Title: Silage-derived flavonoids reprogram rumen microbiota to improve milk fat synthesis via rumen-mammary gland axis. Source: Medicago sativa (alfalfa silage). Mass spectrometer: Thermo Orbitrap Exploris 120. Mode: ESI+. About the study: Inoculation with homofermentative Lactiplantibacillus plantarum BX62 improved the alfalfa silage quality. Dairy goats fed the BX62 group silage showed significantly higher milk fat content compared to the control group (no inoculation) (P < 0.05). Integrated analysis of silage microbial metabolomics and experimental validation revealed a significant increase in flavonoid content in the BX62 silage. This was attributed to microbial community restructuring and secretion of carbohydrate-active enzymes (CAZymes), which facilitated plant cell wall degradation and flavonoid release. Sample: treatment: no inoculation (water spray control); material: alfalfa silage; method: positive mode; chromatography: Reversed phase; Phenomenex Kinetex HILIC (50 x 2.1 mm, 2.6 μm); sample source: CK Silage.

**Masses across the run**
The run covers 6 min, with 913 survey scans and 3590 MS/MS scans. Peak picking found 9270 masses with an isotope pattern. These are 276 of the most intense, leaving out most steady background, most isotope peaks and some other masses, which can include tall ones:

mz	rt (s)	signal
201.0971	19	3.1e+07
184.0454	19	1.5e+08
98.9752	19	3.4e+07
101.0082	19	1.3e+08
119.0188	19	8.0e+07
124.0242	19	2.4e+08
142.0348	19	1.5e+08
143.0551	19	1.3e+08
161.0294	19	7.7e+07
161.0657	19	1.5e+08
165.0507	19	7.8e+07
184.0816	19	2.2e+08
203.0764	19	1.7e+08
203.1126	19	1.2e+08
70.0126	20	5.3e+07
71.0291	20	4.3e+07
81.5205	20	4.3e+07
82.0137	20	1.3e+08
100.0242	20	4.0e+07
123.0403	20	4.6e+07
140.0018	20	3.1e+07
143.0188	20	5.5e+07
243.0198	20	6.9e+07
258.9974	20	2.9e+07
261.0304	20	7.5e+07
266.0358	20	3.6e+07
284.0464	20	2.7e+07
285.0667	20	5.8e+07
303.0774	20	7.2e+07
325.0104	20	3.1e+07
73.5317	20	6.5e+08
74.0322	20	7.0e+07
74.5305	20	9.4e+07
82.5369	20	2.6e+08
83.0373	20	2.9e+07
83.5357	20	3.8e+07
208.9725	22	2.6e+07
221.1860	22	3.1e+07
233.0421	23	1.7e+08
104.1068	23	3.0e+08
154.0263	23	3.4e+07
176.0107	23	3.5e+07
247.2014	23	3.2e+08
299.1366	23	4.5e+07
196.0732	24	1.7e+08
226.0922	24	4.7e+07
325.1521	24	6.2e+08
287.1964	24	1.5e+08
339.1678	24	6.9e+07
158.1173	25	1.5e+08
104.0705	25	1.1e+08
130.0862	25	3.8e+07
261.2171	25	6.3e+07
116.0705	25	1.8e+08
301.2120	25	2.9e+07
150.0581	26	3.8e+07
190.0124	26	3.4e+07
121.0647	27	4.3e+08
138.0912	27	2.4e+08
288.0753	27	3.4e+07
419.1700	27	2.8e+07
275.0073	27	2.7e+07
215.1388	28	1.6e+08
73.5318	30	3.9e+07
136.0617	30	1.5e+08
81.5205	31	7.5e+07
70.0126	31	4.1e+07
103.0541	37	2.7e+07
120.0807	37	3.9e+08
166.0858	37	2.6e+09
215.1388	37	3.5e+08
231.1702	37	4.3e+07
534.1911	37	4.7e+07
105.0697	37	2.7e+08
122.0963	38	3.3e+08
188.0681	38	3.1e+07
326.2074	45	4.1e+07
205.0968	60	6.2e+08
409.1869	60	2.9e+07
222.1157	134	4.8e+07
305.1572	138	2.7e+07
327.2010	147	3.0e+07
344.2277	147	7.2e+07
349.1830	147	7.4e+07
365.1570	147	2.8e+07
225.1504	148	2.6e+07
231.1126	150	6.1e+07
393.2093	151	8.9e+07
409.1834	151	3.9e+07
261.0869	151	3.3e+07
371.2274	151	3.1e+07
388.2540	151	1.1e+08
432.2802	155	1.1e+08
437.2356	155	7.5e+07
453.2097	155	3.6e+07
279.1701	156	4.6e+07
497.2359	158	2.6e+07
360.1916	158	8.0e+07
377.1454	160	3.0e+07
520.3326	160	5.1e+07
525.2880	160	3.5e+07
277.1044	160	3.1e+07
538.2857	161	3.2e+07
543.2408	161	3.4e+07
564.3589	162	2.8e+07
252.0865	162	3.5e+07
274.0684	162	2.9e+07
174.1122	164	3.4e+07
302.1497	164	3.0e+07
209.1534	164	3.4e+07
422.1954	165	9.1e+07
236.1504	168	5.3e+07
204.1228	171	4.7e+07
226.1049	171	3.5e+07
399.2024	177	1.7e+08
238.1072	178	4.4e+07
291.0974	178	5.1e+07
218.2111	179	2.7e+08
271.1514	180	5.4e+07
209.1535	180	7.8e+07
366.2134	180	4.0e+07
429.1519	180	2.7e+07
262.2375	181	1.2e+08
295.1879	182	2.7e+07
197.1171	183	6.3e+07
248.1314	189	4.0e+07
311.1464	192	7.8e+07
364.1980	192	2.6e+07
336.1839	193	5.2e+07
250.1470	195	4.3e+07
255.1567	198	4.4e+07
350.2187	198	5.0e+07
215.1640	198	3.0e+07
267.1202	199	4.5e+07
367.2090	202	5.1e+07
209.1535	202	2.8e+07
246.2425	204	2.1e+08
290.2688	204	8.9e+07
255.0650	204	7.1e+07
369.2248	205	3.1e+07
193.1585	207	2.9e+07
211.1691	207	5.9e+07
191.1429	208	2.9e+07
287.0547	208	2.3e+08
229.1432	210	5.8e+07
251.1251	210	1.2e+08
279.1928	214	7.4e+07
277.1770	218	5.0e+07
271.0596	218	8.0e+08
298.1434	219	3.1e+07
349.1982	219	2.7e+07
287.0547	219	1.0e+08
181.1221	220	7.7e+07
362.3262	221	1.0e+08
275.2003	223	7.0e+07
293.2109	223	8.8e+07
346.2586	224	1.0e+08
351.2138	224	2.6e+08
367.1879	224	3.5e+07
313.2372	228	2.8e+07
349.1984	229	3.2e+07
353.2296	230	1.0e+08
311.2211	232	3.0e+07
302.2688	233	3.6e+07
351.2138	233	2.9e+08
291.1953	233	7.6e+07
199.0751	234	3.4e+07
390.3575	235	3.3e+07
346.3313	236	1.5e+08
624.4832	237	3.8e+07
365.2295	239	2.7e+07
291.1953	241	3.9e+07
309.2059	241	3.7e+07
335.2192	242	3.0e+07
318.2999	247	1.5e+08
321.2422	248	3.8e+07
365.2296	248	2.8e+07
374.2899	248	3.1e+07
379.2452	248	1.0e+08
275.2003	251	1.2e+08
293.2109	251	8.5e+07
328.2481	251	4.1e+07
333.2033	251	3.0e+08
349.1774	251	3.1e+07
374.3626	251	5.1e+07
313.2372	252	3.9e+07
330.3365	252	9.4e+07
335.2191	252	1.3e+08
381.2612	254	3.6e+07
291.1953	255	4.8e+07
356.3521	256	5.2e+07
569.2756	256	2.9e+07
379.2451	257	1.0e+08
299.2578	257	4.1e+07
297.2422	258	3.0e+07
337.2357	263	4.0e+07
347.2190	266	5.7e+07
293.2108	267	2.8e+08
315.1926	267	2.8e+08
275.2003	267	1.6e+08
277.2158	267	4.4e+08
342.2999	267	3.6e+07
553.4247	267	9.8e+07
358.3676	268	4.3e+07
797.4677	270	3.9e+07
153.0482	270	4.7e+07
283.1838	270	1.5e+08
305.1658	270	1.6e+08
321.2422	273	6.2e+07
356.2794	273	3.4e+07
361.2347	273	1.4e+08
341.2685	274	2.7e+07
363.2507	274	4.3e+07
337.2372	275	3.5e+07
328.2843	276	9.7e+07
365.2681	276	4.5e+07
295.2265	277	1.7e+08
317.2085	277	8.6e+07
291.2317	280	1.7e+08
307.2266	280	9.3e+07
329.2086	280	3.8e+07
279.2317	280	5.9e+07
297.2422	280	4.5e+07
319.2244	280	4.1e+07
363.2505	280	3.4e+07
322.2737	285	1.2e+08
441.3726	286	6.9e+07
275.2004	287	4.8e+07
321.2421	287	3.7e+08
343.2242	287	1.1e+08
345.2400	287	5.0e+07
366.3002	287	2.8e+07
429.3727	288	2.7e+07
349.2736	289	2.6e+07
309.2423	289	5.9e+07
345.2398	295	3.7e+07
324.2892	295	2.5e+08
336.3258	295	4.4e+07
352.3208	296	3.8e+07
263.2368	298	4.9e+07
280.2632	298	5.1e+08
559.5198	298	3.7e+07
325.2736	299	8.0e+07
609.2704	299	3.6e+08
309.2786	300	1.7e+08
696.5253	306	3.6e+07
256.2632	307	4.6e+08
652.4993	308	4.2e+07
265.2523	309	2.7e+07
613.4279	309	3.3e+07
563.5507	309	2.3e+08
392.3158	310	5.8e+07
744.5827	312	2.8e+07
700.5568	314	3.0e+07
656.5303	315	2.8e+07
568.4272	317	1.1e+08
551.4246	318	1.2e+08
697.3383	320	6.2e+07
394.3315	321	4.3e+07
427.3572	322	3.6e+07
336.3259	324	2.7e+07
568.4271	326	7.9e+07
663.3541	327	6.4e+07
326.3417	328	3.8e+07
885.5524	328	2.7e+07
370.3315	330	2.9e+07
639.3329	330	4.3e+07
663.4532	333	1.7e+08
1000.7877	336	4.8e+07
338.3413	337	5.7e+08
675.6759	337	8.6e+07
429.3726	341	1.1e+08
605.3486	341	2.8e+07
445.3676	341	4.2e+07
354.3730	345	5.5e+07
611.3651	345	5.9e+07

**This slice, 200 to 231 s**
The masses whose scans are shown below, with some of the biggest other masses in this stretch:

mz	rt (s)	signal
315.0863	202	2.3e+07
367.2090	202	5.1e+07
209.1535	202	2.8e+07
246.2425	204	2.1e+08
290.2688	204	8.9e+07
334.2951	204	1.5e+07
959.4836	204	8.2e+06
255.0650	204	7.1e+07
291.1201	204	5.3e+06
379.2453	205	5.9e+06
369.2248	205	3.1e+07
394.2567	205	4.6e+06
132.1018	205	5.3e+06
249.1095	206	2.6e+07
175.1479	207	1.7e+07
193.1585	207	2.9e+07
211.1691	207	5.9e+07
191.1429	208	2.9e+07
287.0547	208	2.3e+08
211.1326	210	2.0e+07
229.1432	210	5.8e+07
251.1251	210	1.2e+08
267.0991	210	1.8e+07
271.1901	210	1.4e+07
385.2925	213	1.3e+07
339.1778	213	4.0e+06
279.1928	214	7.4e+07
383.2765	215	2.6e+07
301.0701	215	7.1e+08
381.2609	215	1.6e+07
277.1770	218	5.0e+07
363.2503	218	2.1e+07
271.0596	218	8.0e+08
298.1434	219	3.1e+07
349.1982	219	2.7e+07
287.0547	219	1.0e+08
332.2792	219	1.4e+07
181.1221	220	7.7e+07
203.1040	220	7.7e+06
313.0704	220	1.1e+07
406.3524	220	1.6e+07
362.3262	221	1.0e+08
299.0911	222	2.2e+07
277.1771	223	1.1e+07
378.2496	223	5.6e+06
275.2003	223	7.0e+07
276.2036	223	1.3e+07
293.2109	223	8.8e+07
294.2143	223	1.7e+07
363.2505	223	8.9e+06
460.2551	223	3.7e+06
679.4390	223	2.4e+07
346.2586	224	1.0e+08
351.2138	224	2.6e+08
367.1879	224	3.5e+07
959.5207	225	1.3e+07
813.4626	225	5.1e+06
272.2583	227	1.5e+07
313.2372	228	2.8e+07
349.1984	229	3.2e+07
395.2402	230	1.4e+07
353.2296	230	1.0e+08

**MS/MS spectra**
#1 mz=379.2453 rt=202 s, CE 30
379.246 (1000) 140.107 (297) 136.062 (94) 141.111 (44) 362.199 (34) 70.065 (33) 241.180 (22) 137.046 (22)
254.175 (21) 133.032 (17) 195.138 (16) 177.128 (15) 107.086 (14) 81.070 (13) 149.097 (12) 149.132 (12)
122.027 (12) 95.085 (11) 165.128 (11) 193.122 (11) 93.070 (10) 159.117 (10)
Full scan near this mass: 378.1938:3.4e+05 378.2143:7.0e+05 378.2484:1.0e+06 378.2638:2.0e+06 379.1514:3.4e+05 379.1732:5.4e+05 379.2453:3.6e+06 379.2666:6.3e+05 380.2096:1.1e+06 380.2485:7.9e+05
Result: Tentative formulas, best first: C18H31N6O3+, score 0.78. If right, neutral C18H30N6O3, [M+H]+. Assuming C18H31N6O3+: fragments: 254.175 C14H24NO3+, 241.180 C14H25O3+, 195.138 C12H19O2+, 177.128 C12H17O+, 149.097 C10H13O+, 140.107 C8H14NO+, 137.046 C5H5N4O+, 136.062 C5H6N5+, 107.086 C8H11+, 81.070 C6H9+, 70.065 C4H8N+. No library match.

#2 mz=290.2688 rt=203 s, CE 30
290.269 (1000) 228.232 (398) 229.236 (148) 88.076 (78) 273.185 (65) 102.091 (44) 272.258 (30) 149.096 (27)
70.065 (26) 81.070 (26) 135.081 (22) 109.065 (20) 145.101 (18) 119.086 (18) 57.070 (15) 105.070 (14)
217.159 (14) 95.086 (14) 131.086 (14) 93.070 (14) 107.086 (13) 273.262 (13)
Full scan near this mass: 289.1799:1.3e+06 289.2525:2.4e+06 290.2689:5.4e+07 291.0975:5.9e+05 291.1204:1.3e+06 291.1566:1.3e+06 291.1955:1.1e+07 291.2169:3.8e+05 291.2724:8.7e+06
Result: [M+H]+ of C16H35NO3; a weak lead is 2-[decyl-[2-(2-hydroxyethoxy)ethyl]amino]ethanol, CCCCCCCCCCN(CCO)CCOCCO or something close to it.
Peak assignments:
- 70.065: C4H8N+
- 81.070: C6H9+
- 88.076: C4H10NO+
- 102.091: C5H12NO+
- 109.065: C7H9O+
- 119.086: C9H11+
- 228.232: C14H30NO+
- 272.258: C16H34NO2+
- 290.269: C16H36NO3+ (precursor)

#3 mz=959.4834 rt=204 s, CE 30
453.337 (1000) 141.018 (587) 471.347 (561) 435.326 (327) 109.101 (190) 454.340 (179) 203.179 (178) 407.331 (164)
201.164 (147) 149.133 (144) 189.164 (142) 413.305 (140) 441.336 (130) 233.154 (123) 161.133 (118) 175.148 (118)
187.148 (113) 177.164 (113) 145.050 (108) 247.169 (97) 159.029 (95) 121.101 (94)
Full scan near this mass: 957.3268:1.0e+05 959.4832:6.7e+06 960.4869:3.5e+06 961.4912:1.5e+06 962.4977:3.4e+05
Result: [M+H]+ of C47H74O20; a weak lead is CC1(C)CCC2(C(=O)OC3OC(CO)C(O)C(O)C3O)CCC3(C)C(=CCC4C5(C)CC(O)C(OC6OC(C(=O)O)C(O)C(OC7OCC(O)C(O)C7O)C6O)C(C)(CO)C5CCC43C)C2C1 or something close to it.
Peak assignments:
- 109.101: C8H13+
- 121.101: C9H13+
- 141.018: C6H5O4+
- 145.050: C6H9O4+
- 149.133: C11H17+
- 159.029: C6H7O5+
- 161.133: C12H17+
- 175.148: C13H19+
- 177.164: C13H21+
- 187.148: C14H19+
- 189.164: C14H21+
- 201.164: C15H21+
- 203.179: C15H23+
- 233.154: C15H21O2+
- 247.169: C16H23O2+
- 407.331: C29H43O+
- 413.305: C27H41O3+
- 435.326: C30H43O2+
- 441.336: C29H45O3+
- 453.337: C30H45O3+
- 471.347: C30H47O4+
Candidates for C47H74O20 [M+H]+, with the chance of each:
- 0.10 CC1(C)CCC2(C(=O)OC3OC(CO)C(O)C(O)C3O)CCC3(C)C(=CCC4C5(C)CC(O)C(OC6OC(C(=O)O)C(O)C(OC7OCC(O)C(O)C7O)C6O)C(C)(CO)C5CCC43C)C2C1
- 0.90 something else

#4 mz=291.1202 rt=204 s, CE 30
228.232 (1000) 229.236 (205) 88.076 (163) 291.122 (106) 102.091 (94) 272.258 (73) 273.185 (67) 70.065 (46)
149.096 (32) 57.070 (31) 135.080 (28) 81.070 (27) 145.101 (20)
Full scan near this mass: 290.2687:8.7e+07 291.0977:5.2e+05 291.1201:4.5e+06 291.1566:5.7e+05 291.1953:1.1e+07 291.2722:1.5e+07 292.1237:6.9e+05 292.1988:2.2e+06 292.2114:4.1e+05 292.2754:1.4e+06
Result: Tentative composition C14H20NaO5+. This scan alone may not settle the call. The spectrum may be mixed.

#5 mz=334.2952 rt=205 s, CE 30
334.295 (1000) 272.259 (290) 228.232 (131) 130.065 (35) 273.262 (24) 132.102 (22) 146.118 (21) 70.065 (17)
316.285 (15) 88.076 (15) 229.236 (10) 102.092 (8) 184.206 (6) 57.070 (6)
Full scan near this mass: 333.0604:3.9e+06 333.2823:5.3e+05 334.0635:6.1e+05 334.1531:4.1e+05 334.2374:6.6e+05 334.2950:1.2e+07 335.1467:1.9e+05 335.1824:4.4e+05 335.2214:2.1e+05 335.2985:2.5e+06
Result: [M+H]+ of C18H39NO4; probably 2-[2-[decyl-[2-(2-hydroxyethoxy)ethyl]amino]ethoxy]ethanol, CCCCCCCCCCN(CCOCCO)CCOCCO or a near isomer. Class: Organonitrogen compounds.
Peak assignments:
- 70.065: C4H8N+
- 88.076: C4H10NO+
- 132.102: C6H14NO2+
- 146.118: C7H16NO2+
- 228.232: C14H30NO+
- 272.259: C16H34NO2+
- 316.285: C18H38NO3+
- 334.295: C18H40NO4+ (precursor)

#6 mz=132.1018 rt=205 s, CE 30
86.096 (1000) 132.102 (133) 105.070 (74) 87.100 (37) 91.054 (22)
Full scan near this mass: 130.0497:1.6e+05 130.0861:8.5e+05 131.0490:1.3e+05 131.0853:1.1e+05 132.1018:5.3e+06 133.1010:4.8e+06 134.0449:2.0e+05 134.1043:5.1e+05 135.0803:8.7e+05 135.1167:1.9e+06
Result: [M+H]+ of C6H13NO2; a weak lead is Leucine, CC(C)CC(N)C(=O)O or something close to it.
Peak assignments:
- 86.096: C5H12N+
- 132.102: C6H14NO2+ (precursor)

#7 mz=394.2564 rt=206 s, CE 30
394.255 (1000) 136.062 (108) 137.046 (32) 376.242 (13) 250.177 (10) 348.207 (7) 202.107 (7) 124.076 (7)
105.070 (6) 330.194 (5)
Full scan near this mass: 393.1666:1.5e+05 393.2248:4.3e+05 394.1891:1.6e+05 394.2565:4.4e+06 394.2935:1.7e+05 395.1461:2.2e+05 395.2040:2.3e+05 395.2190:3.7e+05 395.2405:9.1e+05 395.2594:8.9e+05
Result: Fragments with one fitting formula: 137.046 C5H5N4O+, 136.062 C5H6N5+, 124.076 C7H10NO+, 105.070 C8H9+. Commonly read as 136.062 (protonated adenine), though other structures fit. No confident formula. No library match.

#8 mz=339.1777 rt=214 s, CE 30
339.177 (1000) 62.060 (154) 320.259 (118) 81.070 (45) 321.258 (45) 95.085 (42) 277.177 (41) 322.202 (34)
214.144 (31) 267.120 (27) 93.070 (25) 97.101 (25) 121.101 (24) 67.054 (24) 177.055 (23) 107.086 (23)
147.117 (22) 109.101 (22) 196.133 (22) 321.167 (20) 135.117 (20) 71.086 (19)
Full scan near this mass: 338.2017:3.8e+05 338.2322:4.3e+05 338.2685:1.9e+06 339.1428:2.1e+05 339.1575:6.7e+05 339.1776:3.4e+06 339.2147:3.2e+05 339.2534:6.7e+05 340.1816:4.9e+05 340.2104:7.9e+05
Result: The ion is C16H28NaO6+. Another ion of the same compound would help confirm this.
Peak assignments:
- 67.054: C5H7+
- 71.086: C5H11+
- 81.070: C6H9+
- 93.070: C7H9+
- 95.085: C7H11+
- 97.101: C7H13+
- 107.086: C8H11+
- 109.101: C8H13+
- 121.101: C9H13+
- 135.117: C10H15+
- 147.117: C11H15+
- 177.055: C10H9O3+
- 267.120: C12H20NaO5+
- 277.177: C15H26NaO3+
- 321.167: C16H26NaO5+
- 339.177: C16H28NaO6+ (precursor)

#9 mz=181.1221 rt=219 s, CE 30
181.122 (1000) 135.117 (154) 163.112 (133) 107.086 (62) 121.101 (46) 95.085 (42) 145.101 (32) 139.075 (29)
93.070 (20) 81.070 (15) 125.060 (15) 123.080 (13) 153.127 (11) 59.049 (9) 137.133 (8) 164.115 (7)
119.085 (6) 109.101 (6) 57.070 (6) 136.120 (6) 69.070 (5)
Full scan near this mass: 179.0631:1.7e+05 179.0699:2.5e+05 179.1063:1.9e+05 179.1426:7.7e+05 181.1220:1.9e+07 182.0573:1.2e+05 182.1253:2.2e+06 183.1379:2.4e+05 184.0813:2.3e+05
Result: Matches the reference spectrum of Dihydroactinidiolide. Formula C11H16O2, ion [M+H]+, structure C12(C)CCCC(C)(C)C1=CC(=O)O2. Stereochemistry is not determined.
Peak assignments:
- 59.049: C3H7O+
- 69.070: C5H9+
- 81.070: C6H9+
- 93.070: C7H9+
- 95.085: C7H11+
- 107.086: C8H11+
- 109.101: C8H13+
- 119.085: C9H11+
- 121.101: C9H13+
- 123.080: C8H11O+
- 125.060: C7H9O2+
- 135.117: C10H15+
- 137.133: C10H17+
- 139.075: C8H11O2+
- 145.101: C11H13+
- 153.127: C10H17O+
- 163.112: C11H15O+
- 181.122: C11H17O2+ (precursor)

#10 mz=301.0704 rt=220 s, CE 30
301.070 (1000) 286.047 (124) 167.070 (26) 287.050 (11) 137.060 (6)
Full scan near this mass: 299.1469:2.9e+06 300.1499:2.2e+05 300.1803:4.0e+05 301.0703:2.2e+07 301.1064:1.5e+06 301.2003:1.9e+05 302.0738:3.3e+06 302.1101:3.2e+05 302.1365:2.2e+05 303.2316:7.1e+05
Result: The ion is C16H13O6+.
Peak assignments:
- 137.060: C8H9O2+
- 286.047: C15H10O6+•
- 301.070: C16H13O6+ (precursor)

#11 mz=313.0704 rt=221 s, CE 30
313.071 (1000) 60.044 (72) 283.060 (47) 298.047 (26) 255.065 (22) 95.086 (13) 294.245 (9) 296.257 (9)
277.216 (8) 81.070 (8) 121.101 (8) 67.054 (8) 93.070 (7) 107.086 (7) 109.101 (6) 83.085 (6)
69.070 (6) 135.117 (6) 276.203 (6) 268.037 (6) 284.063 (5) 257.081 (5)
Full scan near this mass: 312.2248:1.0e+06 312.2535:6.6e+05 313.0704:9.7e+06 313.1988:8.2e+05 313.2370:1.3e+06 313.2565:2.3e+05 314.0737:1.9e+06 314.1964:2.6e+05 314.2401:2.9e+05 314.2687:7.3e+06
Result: C17H13O6+; most likely C17H12O6 as [M+H]+. No structure assigned.

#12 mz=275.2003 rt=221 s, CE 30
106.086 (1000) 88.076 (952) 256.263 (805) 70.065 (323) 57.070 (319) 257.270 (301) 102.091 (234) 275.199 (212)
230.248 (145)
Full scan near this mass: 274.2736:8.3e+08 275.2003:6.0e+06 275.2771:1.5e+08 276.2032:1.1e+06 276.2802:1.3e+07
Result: Fragments with one fitting formula: 70.065 C4H8N+, 57.070 C4H9+. Commonly read as 70.065 (proline immonium), though other structures fit. No confident formula. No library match. The spectrum may be mixed.

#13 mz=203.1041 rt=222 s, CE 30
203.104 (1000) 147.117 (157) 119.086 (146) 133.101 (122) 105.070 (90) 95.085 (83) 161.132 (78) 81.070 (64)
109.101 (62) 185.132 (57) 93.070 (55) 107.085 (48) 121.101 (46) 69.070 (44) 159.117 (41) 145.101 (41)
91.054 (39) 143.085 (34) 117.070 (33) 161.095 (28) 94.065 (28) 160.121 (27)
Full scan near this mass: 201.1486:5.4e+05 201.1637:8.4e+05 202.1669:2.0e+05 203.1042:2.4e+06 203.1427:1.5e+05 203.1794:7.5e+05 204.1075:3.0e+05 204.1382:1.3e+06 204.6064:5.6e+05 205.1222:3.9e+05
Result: Comes out with scan 9, and together they fit one molecule, C11H16O2, as [M+H]+ there and [M+Na]+ here. Going by this scan only: Fragments with one fitting formula: 147.117 C11H15+, 133.101 C10H13+, 121.101 C9H13+, 119.086 C9H11+, 109.101 C8H13+, 107.085 C8H11+, 105.070 C8H9+, 95.085 C7H11+, 94.065 C6H8N+, 93.070 C7H9+, 91.054 C7H7+, 81.070 C6H9+, 69.070 C5H9+. Commonly read as 91.054 (benzyl or tropylium), though other structures fit. No confident formula. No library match.

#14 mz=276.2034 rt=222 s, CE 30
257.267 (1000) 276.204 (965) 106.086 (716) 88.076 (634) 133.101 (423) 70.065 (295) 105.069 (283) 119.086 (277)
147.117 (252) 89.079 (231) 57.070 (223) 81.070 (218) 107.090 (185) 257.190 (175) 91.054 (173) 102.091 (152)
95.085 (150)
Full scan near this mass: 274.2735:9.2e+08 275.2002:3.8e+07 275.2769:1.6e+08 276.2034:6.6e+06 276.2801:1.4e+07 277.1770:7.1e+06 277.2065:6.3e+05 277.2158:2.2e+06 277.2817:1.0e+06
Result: Fragments with one fitting formula: 102.091 C5H12NO+, 95.085 C7H11+, 88.076 C4H10NO+, 81.070 C6H9+, 70.065 C4H8N+, 57.070 C4H9+. Commonly read as 70.065 (proline immonium), though other structures fit. No confident formula. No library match. The spectrum may be mixed.

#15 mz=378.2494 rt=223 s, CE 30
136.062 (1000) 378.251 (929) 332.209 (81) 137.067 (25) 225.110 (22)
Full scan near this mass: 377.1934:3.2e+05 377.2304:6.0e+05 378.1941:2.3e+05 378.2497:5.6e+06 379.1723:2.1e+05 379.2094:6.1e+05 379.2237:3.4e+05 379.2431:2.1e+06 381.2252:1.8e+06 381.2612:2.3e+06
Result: Tentative composition C19H32N5O3+.
Peak assignments:
- 136.062: C5H6N5+
- 332.209: C17H26N5O2+
- 378.251: C19H32N5O3+ (precursor)

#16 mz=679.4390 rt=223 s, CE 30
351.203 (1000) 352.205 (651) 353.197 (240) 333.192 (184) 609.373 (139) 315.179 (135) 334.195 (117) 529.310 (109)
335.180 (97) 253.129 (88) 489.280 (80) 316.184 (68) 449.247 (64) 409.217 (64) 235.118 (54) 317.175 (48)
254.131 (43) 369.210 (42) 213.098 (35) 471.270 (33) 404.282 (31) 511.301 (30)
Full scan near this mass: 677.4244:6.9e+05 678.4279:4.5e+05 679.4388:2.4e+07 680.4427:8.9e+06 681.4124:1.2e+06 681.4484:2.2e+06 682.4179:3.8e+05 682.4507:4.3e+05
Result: Tentative composition C36H64NaO10+. Another ion of the same compound would help confirm this.

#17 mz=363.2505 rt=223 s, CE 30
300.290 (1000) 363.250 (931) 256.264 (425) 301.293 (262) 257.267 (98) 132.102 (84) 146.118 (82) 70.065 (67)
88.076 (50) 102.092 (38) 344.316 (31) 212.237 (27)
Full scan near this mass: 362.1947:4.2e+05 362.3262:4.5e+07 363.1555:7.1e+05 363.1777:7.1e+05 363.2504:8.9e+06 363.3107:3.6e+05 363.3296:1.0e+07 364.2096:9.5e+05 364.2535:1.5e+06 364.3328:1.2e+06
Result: The ion is C20H36NaO4+. Another ion of the same compound would help confirm this. The spectrum may be mixed.

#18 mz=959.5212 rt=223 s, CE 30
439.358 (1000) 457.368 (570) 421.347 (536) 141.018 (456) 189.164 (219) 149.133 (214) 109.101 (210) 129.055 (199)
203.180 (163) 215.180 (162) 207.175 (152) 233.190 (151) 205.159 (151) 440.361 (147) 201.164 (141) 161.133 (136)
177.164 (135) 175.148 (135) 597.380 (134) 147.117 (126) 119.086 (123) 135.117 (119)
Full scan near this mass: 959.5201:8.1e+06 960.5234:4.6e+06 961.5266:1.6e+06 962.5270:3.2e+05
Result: C48H79O19+; most likely C48H78O19 as [M+H]+. No structure assigned.
Peak assignments:
- 109.101: C8H13+
- 119.086: C9H11+
- 129.055: C6H9O3+
- 135.117: C10H15+
- 141.018: C6H5O4+
- 147.117: C11H15+
- 149.133: C11H17+
- 161.133: C12H17+
- 175.148: C13H19+
- 177.164: C13H21+
- 189.164: C14H21+
- 201.164: C15H21+
- 203.180: C15H23+
- 205.159: C14H21O+
- 207.175: C14H23O+
- 215.180: C16H23+
- 233.190: C16H25O+
- 421.347: C30H45O+
- 439.358: C30H47O2+
- 457.368: C30H49O3+
- 597.380: C36H53O7+
Candidates for C48H78O19 [M+H]+, with the chance of each:
- 0.20 CC1OC(OC2C(OC3C(OC4CCC5(C)C(CCC6(C)C5CC=C5C7CC(C)(CO)CC(O)C7(C)CCC56C)C4(C)CO)OC(C(=O)O)C(O)C3O)OC(CO)C(O)C2O)C(O)C(O)C1O
- 0.10 soyasaponin A3, CC1OC(OC2C(OC3C(OC4CCC5(C)C(CCC6(C)C5CC=C5C7CC(C)(C)C(O)C(O)C7(C)CCC56C)C4(C)CO)OC(C(=O)O)C(O)C3O)OC(CO)C(O)C2O)C(O)C(O)C1O
- 0.70 something else

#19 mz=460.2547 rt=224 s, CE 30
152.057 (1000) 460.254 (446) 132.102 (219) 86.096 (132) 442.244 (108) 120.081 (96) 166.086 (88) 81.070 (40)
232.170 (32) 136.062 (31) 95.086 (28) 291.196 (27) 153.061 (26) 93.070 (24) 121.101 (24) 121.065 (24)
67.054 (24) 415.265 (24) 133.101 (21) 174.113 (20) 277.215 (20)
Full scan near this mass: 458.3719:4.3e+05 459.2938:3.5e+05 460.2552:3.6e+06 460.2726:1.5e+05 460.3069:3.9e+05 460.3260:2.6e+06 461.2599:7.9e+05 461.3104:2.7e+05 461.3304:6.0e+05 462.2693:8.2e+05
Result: Neutral losses: H2O to 442.244. Fragments with one fitting formula: 166.086 C9H12NO2+, 132.102 C6H14NO2+, 120.081 C8H10N+, 86.096 C5H12N+. No confident formula. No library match.

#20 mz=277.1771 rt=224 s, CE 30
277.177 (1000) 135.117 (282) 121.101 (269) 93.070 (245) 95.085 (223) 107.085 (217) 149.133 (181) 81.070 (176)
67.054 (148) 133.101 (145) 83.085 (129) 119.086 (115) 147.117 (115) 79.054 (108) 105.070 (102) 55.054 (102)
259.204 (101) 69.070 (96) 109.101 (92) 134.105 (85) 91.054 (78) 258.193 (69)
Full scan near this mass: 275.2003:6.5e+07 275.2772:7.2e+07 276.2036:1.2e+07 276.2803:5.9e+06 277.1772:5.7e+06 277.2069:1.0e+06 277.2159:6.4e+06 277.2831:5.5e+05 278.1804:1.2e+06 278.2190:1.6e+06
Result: Tentative composition C15H26NaO3+. This scan alone may not settle the call. The spectrum may be mixed.
Peak assignments:
- 55.054: C4H7+
- 67.054: C5H7+
- 69.070: C5H9+
- 79.054: C6H7+
- 81.070: C6H9+
- 83.085: C6H11+
- 91.054: C7H7+
- 93.070: C7H9+
- 95.085: C7H11+
- 105.070: C8H9+
- 107.085: C8H11+
- 109.101: C8H13+
- 119.086: C9H11+
- 121.101: C9H13+
- 133.101: C10H13+
- 135.117: C10H15+
- 147.117: C11H15+
- 149.133: C11H17+
- 277.177: C15H26NaO3+ (precursor)

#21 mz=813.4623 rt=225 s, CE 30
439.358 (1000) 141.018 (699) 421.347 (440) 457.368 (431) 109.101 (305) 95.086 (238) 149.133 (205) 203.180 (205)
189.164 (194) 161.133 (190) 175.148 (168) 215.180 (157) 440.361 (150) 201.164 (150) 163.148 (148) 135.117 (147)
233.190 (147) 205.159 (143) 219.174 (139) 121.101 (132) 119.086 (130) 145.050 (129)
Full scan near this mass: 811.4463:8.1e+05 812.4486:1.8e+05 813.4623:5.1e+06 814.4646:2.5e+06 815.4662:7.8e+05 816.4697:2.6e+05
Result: [M+H]+ of C42H68O15; a weak lead is Kudzusaponin SA1, CC1(C)CC2C3=CCC4C5(C)CCC(OC6OC(C(=O)O)C(O)C(O)C6OC6OC(CO)C(O)C(O)C6O)C(C)(CO)C5CCC4(C)C3(C)CCC2(C)C(O)C1O or something close to it.
Peak assignments:
- 95.086: C7H11+
- 109.101: C8H13+
- 119.086: C9H11+
- 121.101: C9H13+
- 135.117: C10H15+
- 141.018: C6H5O4+
- 145.050: C6H9O4+
- 149.133: C11H17+
- 161.133: C12H17+
- 163.148: C12H19+
- 175.148: C13H19+
- 189.164: C14H21+
- 201.164: C15H21+
- 203.180: C15H23+
- 205.159: C14H21O+
- 215.180: C16H23+
- 219.174: C15H23O+
- 233.190: C16H25O+
- 421.347: C30H45O+
- 439.358: C30H47O2+
- 457.368: C30H49O3+
Candidates for C42H68O15 [M+H]+, with the chance of each:
- 0.09 Kudzusaponin SA1, CC1(C)CC2C3=CCC4C5(C)CCC(OC6OC(C(=O)O)C(O)C(O)C6OC6OC(CO)C(O)C(O)C6O)C(C)(CO)C5CCC4(C)C3(C)CCC2(C)C(O)C1O
- 0.05 CC1(CO)CCC2(CO)C(O)CC3(C)C(=CCC4C5(C)CCC(OC6OC(C(=O)O)C(O)C(OC7OC(CO)C(O)C(O)C7O)C6O)C(C)(C)C5CCC43C)C2C1
- 0.86 something else

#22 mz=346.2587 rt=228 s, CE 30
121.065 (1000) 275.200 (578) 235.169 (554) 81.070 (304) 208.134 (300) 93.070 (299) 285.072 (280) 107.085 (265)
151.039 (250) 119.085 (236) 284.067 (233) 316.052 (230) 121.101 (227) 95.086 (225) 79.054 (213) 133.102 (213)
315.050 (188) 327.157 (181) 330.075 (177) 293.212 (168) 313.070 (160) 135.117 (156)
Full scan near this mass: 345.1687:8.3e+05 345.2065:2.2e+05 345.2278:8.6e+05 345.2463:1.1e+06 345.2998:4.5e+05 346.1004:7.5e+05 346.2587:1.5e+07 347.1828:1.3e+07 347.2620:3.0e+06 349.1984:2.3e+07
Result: C18H36NO5+; most likely C18H32O5 as [M+NH4]+. No structure assigned. This scan alone may not settle the call.
Peak assignments:
- 79.054: C6H7+
- 81.070: C6H9+
- 93.070: C7H9+
- 95.086: C7H11+
- 107.085: C8H11+
- 119.085: C9H11+
- 121.065: C8H9O+
- 121.101: C9H13+
- 133.102: C10H13+
- 135.117: C10H15+
- 151.039: C8H7O3+
- 235.169: C15H23O2+
- 275.200: C18H27O2+
- 293.212: C18H29O3+

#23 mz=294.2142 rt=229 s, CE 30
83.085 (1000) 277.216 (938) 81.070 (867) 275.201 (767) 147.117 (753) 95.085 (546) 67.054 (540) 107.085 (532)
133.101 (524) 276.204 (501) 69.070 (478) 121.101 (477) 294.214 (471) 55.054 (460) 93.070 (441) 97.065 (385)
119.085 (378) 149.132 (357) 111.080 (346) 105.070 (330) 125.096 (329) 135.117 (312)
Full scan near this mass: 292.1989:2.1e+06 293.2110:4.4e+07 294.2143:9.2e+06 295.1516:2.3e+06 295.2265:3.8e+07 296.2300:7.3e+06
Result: Probably FA 18:4;O, C18H28O3, as [M+H]+. The selected precursor is its M+1 isotope peak.

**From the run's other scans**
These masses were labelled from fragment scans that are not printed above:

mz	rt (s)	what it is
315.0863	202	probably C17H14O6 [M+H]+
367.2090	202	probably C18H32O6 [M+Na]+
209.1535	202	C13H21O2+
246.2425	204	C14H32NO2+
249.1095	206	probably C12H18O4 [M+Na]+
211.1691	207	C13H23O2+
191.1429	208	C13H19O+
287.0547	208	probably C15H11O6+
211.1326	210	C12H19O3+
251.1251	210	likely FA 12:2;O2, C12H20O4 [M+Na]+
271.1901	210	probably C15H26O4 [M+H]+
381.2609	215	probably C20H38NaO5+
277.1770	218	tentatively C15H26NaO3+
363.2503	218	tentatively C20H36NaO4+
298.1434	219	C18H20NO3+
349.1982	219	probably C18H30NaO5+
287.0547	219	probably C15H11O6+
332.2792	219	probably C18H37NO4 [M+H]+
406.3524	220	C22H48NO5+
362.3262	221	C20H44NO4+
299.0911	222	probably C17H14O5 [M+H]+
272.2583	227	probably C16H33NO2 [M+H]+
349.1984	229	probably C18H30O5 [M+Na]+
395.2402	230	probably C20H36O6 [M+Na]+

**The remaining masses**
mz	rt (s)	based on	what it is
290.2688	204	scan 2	tentatively 2-[decyl-[2-(2-hydroxyethoxy)ethyl]amino]ethanol or an isomer, C16H35NO3 [M+H]+, usually a lab contaminant
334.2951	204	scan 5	likely 2-[2-[decyl-[2-(2-hydroxyethoxy)ethyl]amino]ethoxy]ethanol or an isomer, C18H39NO4 [M+H]+, usually a lab contaminant
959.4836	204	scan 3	tentatively CC1(C)CCC2(C(=O)OC3OC(CO)C(O)C(O)C3O)CCC3(C)C(=CCC4C5(C)CC(O)C(OC6OC(C(=O)O)C(O)C(OC7OCC(O)C(O)C7O)C6O)C(C)(CO)C5CCC43C)C2C1 or an isomer, C47H74O20 [M+H]+
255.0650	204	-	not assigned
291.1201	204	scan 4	tentatively C14H20NaO5+ (the spectrum may be mixed)
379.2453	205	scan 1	not assigned
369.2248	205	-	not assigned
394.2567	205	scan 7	not assigned
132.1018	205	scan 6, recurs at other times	tentatively Leucine or an isomer, C6H13NO2 [M+H]+ (perhaps background, or a peak's tail)
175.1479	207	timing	probably [M+H-2H2O]+ of the molecule that gives 211.1691 (C13H22O2)
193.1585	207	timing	probably [M+H-H2O]+ of the molecule that gives 211.1691 (C13H22O2)
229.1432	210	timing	probably [M+H]+ of the molecule that gives 251.1251 (likely FA 12:2;O2)
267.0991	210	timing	probably [M+K]+ of the molecule that gives 251.1251 (likely FA 12:2;O2)
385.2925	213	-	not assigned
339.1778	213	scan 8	probably C16H28NaO6+
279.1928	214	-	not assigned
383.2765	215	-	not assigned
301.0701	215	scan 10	C16H13O6+
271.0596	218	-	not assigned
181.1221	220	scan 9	putatively Dihydroactinidiolide, C11H16O2 [M+H]+
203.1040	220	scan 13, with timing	probably [M+Na]+ of the molecule that gives 181.1221 (putatively Dihydroactinidiolide)
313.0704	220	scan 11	probably C17H12O6 [M+H]+
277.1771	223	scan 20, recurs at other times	tentatively C15H26NaO3+ (the spectrum may be mixed) (perhaps background, or a peak's tail)
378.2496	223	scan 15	tentatively C19H32N5O3+
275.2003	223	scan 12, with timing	probably an in-source fragment of the molecule that gives 346.2586 (C18H32O5)
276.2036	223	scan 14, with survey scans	probably an isotope peak of 275.2003
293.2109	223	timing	probably [M+H-2H2O]+ of the molecule that gives 346.2586 (C18H32O5)
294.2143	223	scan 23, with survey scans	probably an isotope peak of 293.2109
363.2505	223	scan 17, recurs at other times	probably C20H36NaO4+ (the spectrum may be mixed) (perhaps background, or a peak's tail)
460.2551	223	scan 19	not assigned
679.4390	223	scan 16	tentatively C36H64NaO10+
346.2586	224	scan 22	probably C18H32O5 [M+NH4]+
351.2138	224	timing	probably [M+Na]+ of the molecule that gives 346.2586 (C18H32O5)
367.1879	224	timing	probably [M+K]+ of the molecule that gives 346.2586 (C18H32O5)
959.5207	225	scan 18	probably C48H78O19 [M+H]+
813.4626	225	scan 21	tentatively Kudzusaponin SA1 or an isomer, C42H68O15 [M+H]+
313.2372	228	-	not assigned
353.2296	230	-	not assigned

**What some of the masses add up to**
- At 207 s, 3 masses probably come from one molecule, C13H22O2: 211.1691 [M+H]+, 193.1585 [M+H-H2O]+ and 175.1479 [M+H-2H2O]+.
- At 210 s, 3 masses probably come from one molecule, likely FA 12:2;O2 (C12H20O4): 251.1251 [M+Na]+, 229.1432 [M+H]+ and 267.0991 [M+K]+.
- At 220 s, 2 masses probably come from one molecule, putatively Dihydroactinidiolide (C11H16O2): 181.1221 [M+H]+ and 203.1040 [M+Na]+.
- At 224 s, 5 masses probably come from one molecule, C18H32O5: 346.2586 [M+NH4]+, 351.2138 [M+Na]+, 367.1879 [M+K]+, 293.2109 [M+H-2H2O]+ and 275.2003 fragment.